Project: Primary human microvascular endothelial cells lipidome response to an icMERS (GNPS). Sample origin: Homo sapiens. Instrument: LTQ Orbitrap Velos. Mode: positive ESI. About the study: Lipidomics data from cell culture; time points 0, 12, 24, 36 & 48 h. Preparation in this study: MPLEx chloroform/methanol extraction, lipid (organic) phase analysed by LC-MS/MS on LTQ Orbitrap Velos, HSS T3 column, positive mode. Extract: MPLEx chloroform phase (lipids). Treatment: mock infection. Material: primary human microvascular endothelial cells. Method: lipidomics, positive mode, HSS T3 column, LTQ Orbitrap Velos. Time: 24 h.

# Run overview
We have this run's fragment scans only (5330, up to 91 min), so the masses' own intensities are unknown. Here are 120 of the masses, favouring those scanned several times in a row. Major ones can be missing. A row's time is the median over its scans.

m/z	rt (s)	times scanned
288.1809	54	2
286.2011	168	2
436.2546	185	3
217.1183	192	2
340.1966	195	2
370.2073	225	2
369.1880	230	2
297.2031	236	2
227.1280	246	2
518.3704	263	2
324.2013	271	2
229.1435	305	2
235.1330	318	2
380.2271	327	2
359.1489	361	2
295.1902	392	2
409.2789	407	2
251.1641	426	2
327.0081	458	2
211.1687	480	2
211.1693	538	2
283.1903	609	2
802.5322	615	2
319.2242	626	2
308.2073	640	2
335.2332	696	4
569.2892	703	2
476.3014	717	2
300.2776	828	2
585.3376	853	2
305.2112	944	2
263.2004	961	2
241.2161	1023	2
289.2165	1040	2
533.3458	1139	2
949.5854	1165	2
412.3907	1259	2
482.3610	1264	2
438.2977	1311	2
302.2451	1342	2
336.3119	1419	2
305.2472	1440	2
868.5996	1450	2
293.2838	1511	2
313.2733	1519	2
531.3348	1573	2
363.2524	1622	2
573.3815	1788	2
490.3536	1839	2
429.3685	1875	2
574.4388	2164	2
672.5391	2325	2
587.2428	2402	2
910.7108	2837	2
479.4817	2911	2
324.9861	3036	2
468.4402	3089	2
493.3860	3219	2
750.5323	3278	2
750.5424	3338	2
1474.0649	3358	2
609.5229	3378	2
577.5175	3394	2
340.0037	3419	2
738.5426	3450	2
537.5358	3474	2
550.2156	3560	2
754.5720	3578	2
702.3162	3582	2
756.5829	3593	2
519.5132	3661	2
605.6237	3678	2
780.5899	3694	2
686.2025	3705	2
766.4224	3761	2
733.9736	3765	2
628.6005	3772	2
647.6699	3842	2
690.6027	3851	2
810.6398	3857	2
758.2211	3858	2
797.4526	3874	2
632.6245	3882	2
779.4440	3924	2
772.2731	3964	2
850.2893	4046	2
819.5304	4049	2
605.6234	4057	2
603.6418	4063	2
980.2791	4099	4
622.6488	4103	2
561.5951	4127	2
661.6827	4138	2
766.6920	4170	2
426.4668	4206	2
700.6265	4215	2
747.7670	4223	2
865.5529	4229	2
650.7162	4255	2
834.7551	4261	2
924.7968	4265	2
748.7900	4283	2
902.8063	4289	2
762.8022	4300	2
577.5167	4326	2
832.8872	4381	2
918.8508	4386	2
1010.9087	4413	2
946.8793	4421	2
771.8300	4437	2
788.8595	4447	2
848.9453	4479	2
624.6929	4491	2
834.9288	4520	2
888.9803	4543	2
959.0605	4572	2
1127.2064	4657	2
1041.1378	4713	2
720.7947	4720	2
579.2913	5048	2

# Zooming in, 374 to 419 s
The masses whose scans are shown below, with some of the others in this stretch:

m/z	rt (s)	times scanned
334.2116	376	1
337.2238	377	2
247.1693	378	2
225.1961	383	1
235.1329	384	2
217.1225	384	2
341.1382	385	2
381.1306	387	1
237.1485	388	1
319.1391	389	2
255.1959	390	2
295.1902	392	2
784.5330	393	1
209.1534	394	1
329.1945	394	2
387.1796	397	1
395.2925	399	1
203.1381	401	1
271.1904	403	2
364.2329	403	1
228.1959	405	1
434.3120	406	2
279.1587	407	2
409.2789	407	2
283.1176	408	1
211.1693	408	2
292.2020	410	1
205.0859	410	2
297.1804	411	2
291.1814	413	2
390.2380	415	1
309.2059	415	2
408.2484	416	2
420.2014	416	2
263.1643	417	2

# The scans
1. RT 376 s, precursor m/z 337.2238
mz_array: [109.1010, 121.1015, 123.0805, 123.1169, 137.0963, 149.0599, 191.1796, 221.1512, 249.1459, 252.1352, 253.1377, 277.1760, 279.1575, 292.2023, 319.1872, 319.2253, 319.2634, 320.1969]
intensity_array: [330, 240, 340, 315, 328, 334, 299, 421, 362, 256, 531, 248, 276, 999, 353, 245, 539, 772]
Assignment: Precursor loses NH3 to 320.1969, CH3NO to 292.2023. Small ions: 137.0963 C9H13O+, 123.1169 C9H15+, 123.0805 C8H11O+, 121.1015 C9H13+, 109.1010 C8H13+. Formula: undetermined. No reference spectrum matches.

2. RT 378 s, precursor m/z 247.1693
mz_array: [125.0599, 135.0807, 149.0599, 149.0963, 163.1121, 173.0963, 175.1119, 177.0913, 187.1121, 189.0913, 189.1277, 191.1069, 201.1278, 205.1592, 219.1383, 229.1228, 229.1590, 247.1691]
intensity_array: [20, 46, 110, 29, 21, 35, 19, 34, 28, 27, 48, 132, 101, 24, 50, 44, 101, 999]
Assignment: Composition C16H23O2+; not identified further. Confidence 1.00.
Annotated peaks: 247.1691: precursor; 229.1590: C16H21O+ (H2O lost); 219.1383: C14H19O2+ (C2H4 lost); 205.1592: C14H21O+ (C2H2O lost); 201.1278: C14H17O+ (C2H6O lost); 191.1069: C12H15O2+ (C4H8 lost); 189.1277: C13H17O+ (C3H6O lost); 189.0913: C12H13O2+ (C4H10 lost); 187.1121: C13H15O+ (C3H8O lost); 177.0913: C11H13O2+ (C5H10 lost); 175.1119: C12H15O+ (C4H8O lost); 173.0963: C12H13O+ (C4H10O lost); 163.1121: C11H15O+ (C5H8O lost); 149.0963: C10H13O+ (C6H10O lost); 149.0599: C9H9O2+ (C7H14 lost); 135.0807: C9H11O+; 125.0599: C7H9O2+

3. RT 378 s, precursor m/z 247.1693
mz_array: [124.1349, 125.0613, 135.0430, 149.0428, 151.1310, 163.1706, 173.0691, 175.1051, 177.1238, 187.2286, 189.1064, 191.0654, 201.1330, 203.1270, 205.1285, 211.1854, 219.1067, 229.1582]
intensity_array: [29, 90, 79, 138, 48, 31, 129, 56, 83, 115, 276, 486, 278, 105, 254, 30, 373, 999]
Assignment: Ion formula probably C16H23O2+. Much of the strong signal is not assigned to this ion.

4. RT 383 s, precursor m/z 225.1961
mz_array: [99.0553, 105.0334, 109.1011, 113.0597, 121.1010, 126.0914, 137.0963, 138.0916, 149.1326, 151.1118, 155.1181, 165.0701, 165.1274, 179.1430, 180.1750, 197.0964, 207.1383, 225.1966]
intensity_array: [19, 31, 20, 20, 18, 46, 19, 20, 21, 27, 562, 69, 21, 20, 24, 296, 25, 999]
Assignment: Ion C13H25N2O+, likely [M+H]+ of C13H24N2O; structure open. Confidence 0.78.
Annotated peaks: 225.1966: precursor; 180.1750: C12H22N+ (CH3NO lost); 155.1181: C8H15N2O+ (C5H10 lost); 151.1118: C10H15O+ (C3H10N2 lost); 126.0914: C7H12NO+ (C6H13N lost); 105.0334: C7H5O+

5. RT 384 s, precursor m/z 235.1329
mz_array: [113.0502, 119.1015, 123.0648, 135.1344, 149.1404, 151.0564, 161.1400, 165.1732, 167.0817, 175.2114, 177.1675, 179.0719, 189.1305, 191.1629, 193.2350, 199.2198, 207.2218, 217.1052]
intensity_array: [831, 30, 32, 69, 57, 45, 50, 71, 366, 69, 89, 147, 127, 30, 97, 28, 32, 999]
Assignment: Composition C14H19O3+; not identified further. A better scan would help confirm this. Much of the strong signal is not assigned to this ion.

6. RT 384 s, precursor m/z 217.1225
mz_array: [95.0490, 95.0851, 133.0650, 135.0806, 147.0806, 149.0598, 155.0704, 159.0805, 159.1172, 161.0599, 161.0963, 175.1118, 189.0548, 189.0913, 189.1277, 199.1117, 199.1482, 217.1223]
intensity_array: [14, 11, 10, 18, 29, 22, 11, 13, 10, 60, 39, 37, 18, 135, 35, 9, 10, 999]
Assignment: Composition C14H17O2+; not identified further. Confidence 0.99.
Annotated peaks: 217.1223: precursor; 199.1117: C14H15O+ (H2O lost); 189.1277: C13H17O+ (CO lost); 189.0913: C12H13O2+ (C2H4 lost); 175.1118: C12H15O+ (C2H2O lost); 161.0963: C11H13O+ (C3H4O lost); 161.0599: C10H9O2+ (C4H8 lost); 159.1172: C12H15+ (C2H2O2 lost); 159.0805: C11H11O+ (C3H6O lost); 149.0598: C9H9O2+ (C5H8 lost); 147.0806: C10H11O+ (C4H6O lost); 135.0806: C9H11O+ (C5H6O lost); 133.0650: C9H9O+ (C5H8O lost); 95.0851: C7H11+; 95.0490: C6H7O+

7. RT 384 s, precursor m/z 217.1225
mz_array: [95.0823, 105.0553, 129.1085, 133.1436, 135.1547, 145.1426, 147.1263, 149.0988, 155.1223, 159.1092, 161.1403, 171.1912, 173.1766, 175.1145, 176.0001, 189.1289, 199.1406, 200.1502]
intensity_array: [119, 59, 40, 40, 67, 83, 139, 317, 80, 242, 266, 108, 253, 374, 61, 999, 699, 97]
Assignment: Composition C14H17O2+; not identified further. A better scan would help confirm this. Much of the strong signal is not assigned to this ion.

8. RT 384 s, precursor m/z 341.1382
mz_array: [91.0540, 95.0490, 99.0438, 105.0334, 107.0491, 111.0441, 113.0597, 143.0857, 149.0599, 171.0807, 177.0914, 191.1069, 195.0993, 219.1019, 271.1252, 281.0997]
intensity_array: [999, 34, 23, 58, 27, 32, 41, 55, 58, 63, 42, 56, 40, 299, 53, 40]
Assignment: Composition C20H21O5+; not identified further. Confidence 0.90.
Annotated peaks: 219.1019: C13H15O3+; 191.1069: C12H15O2+; 177.0914: C11H13O2+; 171.0807: C12H11O+; 149.0599: C9H9O2+; 143.0857: C11H11+; 113.0597: C6H9O2+; 105.0334: C7H5O+; 91.0540: C7H7+

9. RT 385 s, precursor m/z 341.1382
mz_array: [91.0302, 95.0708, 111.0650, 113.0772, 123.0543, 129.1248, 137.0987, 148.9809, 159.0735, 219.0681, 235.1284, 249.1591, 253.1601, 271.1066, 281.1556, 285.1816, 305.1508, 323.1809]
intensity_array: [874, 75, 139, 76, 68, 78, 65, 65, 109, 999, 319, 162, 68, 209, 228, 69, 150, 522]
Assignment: Ion formula probably C20H21O5+. Much of the strong signal is not assigned to this ion.

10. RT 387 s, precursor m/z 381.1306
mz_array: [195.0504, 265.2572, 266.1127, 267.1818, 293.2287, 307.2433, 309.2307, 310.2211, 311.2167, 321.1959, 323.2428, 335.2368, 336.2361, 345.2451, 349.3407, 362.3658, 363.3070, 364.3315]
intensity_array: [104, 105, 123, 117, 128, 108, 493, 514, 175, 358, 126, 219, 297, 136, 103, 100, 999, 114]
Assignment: Ion formula probably C20H22NaO6+. Much of the strong signal is not assigned to this ion.

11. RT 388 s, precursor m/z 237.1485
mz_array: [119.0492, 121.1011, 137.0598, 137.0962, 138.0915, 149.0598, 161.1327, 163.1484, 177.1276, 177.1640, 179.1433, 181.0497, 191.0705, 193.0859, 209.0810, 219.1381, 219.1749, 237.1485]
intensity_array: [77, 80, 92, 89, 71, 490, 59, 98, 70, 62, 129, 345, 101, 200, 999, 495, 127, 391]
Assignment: Ion C14H21O3+, likely [M+H]+ of C14H20O3; structure open.

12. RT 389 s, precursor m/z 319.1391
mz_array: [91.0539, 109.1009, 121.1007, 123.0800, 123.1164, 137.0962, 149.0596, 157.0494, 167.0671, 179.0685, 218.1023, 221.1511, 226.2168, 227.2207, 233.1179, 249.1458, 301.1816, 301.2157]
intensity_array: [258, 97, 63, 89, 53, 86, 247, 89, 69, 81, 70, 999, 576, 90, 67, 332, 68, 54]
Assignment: Small ions: 157.0494 C7H9O4+, 137.0962 C9H13O+, 123.1164 C9H15+, 121.1007 C9H13+, 109.1009 C8H13+, 91.0539 C7H7+. Possible markers: 91.0539 (benzyl or tropylium). Formula: undetermined. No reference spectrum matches.

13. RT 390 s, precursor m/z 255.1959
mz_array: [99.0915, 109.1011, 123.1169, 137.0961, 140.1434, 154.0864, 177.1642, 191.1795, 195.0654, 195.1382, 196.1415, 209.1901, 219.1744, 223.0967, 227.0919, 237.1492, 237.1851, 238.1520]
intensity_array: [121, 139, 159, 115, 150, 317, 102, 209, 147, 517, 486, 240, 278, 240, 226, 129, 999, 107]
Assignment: Composition C15H27O3+; not identified further. Confidence 0.92.
Annotated peaks: 237.1851: C15H25O2+ (H2O lost); 219.1744: C15H23O+ (2 H2O lost); 209.1901: C14H25O+ (CH2O2 lost); 195.1382: C12H19O2+ (C3H8O lost); 191.1795: C14H23+ (CH2O2 + H2O lost); 177.1642: C13H21+ (C2H6O3 lost); 137.0961: C9H13O+; 123.1169: C9H15+; 109.1011: C8H13+

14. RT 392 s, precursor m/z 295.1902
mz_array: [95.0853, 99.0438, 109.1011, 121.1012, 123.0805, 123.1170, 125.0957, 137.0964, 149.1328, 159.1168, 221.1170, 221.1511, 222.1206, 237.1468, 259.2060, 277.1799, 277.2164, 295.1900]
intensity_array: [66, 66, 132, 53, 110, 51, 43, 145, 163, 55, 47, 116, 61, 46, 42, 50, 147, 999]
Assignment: Composition C17H27O4+; not identified further. Confidence 0.98.
Annotated peaks: 295.1900: precursor; 277.1799: C17H25O3+ (H2O lost); 221.1170: C13H17O3+ (C4H10O lost); 159.1168: C12H15+; 149.1328: C11H17+; 137.0964: C9H13O+; 125.0957: C8H13O+; 123.1170: C9H15+; 123.0805: C8H11O+; 121.1012: C9H13+; 109.1011: C8H13+; 99.0438: C5H7O2+; 95.0853: C7H11+

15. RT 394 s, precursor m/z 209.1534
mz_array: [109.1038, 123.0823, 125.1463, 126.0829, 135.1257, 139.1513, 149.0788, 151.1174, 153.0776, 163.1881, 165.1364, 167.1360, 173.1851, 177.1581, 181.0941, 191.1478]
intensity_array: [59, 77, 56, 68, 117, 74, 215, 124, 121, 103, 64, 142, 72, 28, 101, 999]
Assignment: Ion formula probably C13H21O2+. Much of the strong signal is not assigned to this ion.

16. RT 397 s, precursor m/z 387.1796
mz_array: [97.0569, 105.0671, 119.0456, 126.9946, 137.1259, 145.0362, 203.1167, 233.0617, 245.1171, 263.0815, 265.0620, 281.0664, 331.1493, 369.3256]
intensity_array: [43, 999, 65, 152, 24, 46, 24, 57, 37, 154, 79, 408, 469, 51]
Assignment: Ion formula probably C22H27O6+. A better scan would help confirm this. Much of the strong signal is not assigned to this ion.

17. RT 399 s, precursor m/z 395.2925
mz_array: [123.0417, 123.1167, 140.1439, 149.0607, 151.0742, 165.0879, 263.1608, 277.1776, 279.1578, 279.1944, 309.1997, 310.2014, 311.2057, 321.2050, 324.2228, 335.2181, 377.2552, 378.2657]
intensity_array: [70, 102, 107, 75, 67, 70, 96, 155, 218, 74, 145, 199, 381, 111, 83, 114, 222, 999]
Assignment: Precursor loses NH3 to 378.2657. Small ions: 140.1439 C9H18N+, 123.1167 C9H15+. Formula: undetermined. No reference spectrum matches.

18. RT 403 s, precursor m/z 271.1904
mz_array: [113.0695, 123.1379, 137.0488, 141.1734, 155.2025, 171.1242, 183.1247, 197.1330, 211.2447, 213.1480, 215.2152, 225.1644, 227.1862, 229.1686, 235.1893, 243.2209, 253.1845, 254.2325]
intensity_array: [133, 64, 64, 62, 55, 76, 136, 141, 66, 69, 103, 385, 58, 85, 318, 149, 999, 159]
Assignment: Ion formula probably C15H27O4+. Much of the strong signal is not assigned to this ion.

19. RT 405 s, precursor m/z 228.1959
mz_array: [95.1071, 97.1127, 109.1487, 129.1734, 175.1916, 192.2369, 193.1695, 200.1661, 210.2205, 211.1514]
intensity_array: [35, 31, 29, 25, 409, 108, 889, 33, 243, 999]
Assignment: Ion formula probably C13H26NO2+. A better scan would help confirm this. Much of the strong signal is not assigned to this ion.

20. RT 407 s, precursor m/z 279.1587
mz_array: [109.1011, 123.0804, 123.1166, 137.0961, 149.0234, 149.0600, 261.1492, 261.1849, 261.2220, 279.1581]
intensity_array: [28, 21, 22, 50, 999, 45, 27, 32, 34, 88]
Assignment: Ion C16H23O4+, likely [M+H]+ of C16H22O4; structure open. Confidence 0.97. Class: Benzene and substituted derivatives.
Annotated peaks: 279.1581: precursor; 149.0600: C9H9O2+; 149.0234: C8H5O3+; 137.0961: C9H13O+

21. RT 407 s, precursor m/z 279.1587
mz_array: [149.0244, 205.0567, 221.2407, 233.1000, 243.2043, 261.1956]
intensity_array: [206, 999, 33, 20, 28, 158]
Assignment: Ion formula probably C16H23O4+. Much of the strong signal is not assigned to this ion.

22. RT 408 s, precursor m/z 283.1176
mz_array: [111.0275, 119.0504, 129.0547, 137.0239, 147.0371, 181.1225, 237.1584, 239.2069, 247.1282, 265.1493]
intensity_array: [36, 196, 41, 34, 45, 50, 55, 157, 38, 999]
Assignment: Ion formula probably C14H19O6+. A better scan would help confirm this. Much of the strong signal is not assigned to this ion.

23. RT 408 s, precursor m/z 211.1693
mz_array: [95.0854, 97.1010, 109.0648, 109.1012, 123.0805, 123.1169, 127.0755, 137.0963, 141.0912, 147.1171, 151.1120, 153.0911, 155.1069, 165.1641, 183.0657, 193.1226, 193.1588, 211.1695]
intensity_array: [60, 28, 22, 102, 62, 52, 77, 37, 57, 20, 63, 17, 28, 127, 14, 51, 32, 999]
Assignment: Ion C13H23O2+, likely [M+H]+ of C13H22O2; structure open. Confidence 0.96.
Possible structures for C13H22O2 [M+H]+ (probability): 2-heptyl-3,4-dimethyl-2H-furan-5-one, CCCCCCCC1OC(=O)C(C)=C1C: 17%; 5-methyl-3-(5-methylheptyl)furan-2(5H)-one, CCC(C)CCCCC1=CC(C)OC1=O: 4%; 3-nonylideneoxolan-2-one, CCCCCCCCC=C1CCOC1=O: 3%; none of these: 76%
Annotated peaks: 211.1695: precursor; 193.1588: C13H21O+ (H2O lost); 165.1641: C12H21+ (CH2O2 lost); 155.1069: C9H15O2+ (C4H8 lost); 153.0911: C9H13O2+ (C4H10 lost); 151.1120: C10H15O+ (C3H8O lost); 147.1171: C11H15+; 141.0912: C8H13O2+ (C5H10 lost); 137.0963: C9H13O+ (C4H10O lost); 127.0755: C7H11O2+ (C6H12 lost); 123.1169: C9H15+ (C4H8O2 lost); 123.0805: C8H11O+ (C5H12O lost); 109.1012: C8H13+; 109.0648: C7H9O+; 97.1010: C7H13+; 95.0854: C7H11+

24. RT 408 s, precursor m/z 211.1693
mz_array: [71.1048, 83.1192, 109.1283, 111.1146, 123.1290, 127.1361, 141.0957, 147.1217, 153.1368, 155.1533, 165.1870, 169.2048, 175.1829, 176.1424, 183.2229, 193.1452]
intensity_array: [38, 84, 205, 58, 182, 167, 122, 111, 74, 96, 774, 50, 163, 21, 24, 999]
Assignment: Composition C13H23O2+; not identified further. A better scan would help confirm this. Much of the strong signal is not assigned to this ion.

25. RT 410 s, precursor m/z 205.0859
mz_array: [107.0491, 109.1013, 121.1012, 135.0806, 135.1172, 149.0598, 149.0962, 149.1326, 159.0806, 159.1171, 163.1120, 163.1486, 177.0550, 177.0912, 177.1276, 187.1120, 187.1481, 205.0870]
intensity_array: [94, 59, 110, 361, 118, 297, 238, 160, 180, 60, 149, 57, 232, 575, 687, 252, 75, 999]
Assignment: Ion formula probably C12H13O3+. Confidence 0.71.
Annotated peaks: 205.0870: precursor; 177.0912: C11H13O2+ (CO lost); 177.0550: C10H9O3+ (C2H4 lost); 159.0806: C11H11O+ (CH2O2 lost); 149.0962: C10H13O+ (C2O2 lost); 149.0598: C9H9O2+ (C3H4O lost); 135.0806: C9H11O+ (C3H2O2 lost); 121.1012: C9H13+ (C3O3 lost); 107.0491: C7H7O+ (C5H6O2 lost)

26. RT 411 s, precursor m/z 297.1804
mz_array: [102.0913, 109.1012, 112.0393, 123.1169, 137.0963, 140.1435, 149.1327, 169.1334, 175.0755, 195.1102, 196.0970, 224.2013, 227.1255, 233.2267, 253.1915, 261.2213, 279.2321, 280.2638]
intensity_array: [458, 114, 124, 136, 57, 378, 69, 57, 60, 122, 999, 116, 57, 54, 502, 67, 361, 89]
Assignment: Ion formula probably C15H25N2O4+. A better scan would help confirm this. Confidence 0.74.
Annotated peaks: 253.1915: C14H25N2O2+ (CO2 lost); 196.0970: C10H14NO3+; 169.1334: C9H17N2O+; 149.1327: C11H17+; 140.1435: C9H18N+; 137.0963: C9H13O+; 123.1169: C9H15+; 112.0393: C5H6NO2+; 109.1012: C8H13+; 102.0913: C5H12NO+

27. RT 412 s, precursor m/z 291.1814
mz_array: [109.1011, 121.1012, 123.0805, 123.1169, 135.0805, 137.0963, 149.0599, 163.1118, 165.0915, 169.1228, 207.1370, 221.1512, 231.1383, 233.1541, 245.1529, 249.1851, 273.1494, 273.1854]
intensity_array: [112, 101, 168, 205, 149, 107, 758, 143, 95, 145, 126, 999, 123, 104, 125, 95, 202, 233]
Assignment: Ion formula probably C14H27O6+. The call may need more than this one scan. Confidence 0.54.
Annotated peaks: 207.1370: C13H19O2+; 169.1228: C10H17O2+; 163.1118: C11H15O+; 149.0599: C9H9O2+; 137.0963: C9H13O+; 135.0805: C9H11O+; 123.1169: C9H15+; 123.0805: C8H11O+; 121.1012: C9H13+; 109.1011: C8H13+

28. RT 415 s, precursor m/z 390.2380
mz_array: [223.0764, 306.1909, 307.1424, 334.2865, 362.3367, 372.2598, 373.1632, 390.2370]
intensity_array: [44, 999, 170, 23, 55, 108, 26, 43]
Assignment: Composition C21H32N3O4+; not identified further. A better scan would help confirm this.

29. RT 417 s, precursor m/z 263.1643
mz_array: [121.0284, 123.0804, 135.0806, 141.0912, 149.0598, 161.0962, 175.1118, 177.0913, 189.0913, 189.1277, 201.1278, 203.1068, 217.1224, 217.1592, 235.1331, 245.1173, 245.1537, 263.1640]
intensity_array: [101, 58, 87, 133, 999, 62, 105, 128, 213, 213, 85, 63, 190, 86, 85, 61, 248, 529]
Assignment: Ion C16H23O3+, likely [M+H]+ of C16H22O3; structure open. Confidence 0.87.
Annotated peaks: 263.1640: precursor; 245.1537: C16H21O2+ (H2O lost); 235.1331: C14H19O3+ (C2H4 lost); 217.1592: C15H21O+ (CH2O2 lost); 217.1224: C14H17O2+ (C2H6O lost); 203.1068: C13H15O2+ (C3H8O lost); 201.1278: C14H17O+ (C2H6O2 lost); 189.1277: C13H17O+ (C3H6O2 lost); 189.0913: C12H13O2+ (C4H10O lost); 177.0913: C11H13O2+ (C5H10O lost); 175.1118: C12H15O+ (C4H8O2 lost); 161.0962: C11H13O+; 149.0598: C9H9O2+; 141.0912: C8H13O2+; 135.0806: C9H11O+; 123.0804: C8H11O+; 121.0284: C7H5O2+

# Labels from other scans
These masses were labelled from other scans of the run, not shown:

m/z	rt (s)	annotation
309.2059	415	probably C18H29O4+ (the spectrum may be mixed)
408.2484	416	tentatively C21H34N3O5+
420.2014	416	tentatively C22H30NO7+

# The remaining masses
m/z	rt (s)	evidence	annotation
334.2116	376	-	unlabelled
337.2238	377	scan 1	unlabelled
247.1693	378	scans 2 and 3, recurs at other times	C16H23O2+ (perhaps background, or a peak's tail)
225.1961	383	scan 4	probably C13H24N2O [M+H]+
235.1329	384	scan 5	probably C14H19O3+ (the spectrum may be mixed)
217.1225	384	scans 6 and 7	C14H17O2+
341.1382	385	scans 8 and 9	C20H21O5+
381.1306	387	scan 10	tentatively C20H22NaO6+ (the spectrum may be mixed)
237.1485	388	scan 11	probably C14H20O3 [M+H]+
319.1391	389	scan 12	unlabelled
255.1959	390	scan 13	C15H27O3+
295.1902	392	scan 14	C17H27O4+
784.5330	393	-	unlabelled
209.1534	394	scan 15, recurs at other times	tentatively C13H21O2+ (the spectrum may be mixed) (perhaps background, or a peak's tail)
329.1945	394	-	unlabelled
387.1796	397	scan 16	tentatively C22H27O6+ (the spectrum may be mixed)
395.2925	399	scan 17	unlabelled
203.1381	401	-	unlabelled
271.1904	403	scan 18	tentatively C15H27O4+ (the spectrum may be mixed)
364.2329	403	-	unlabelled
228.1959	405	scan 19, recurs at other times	tentatively C13H26NO2+ (the spectrum may be mixed) (perhaps background, or a peak's tail)
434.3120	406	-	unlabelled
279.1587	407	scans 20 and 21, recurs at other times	probably C16H22O4 [M+H]+ (perhaps background, or a peak's tail)
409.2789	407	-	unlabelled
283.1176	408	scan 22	tentatively C14H19O6+ (the spectrum may be mixed)
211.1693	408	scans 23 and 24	probably C13H22O2 [M+H]+
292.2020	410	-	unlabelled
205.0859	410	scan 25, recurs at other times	tentatively C12H13O3+ (perhaps background, or a peak's tail)
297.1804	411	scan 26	tentatively C15H25N2O4+
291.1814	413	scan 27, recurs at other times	tentatively C14H27O6+ (perhaps background, or a peak's tail)
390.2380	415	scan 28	probably C21H32N3O4+
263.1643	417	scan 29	probably C16H22O3 [M+H]+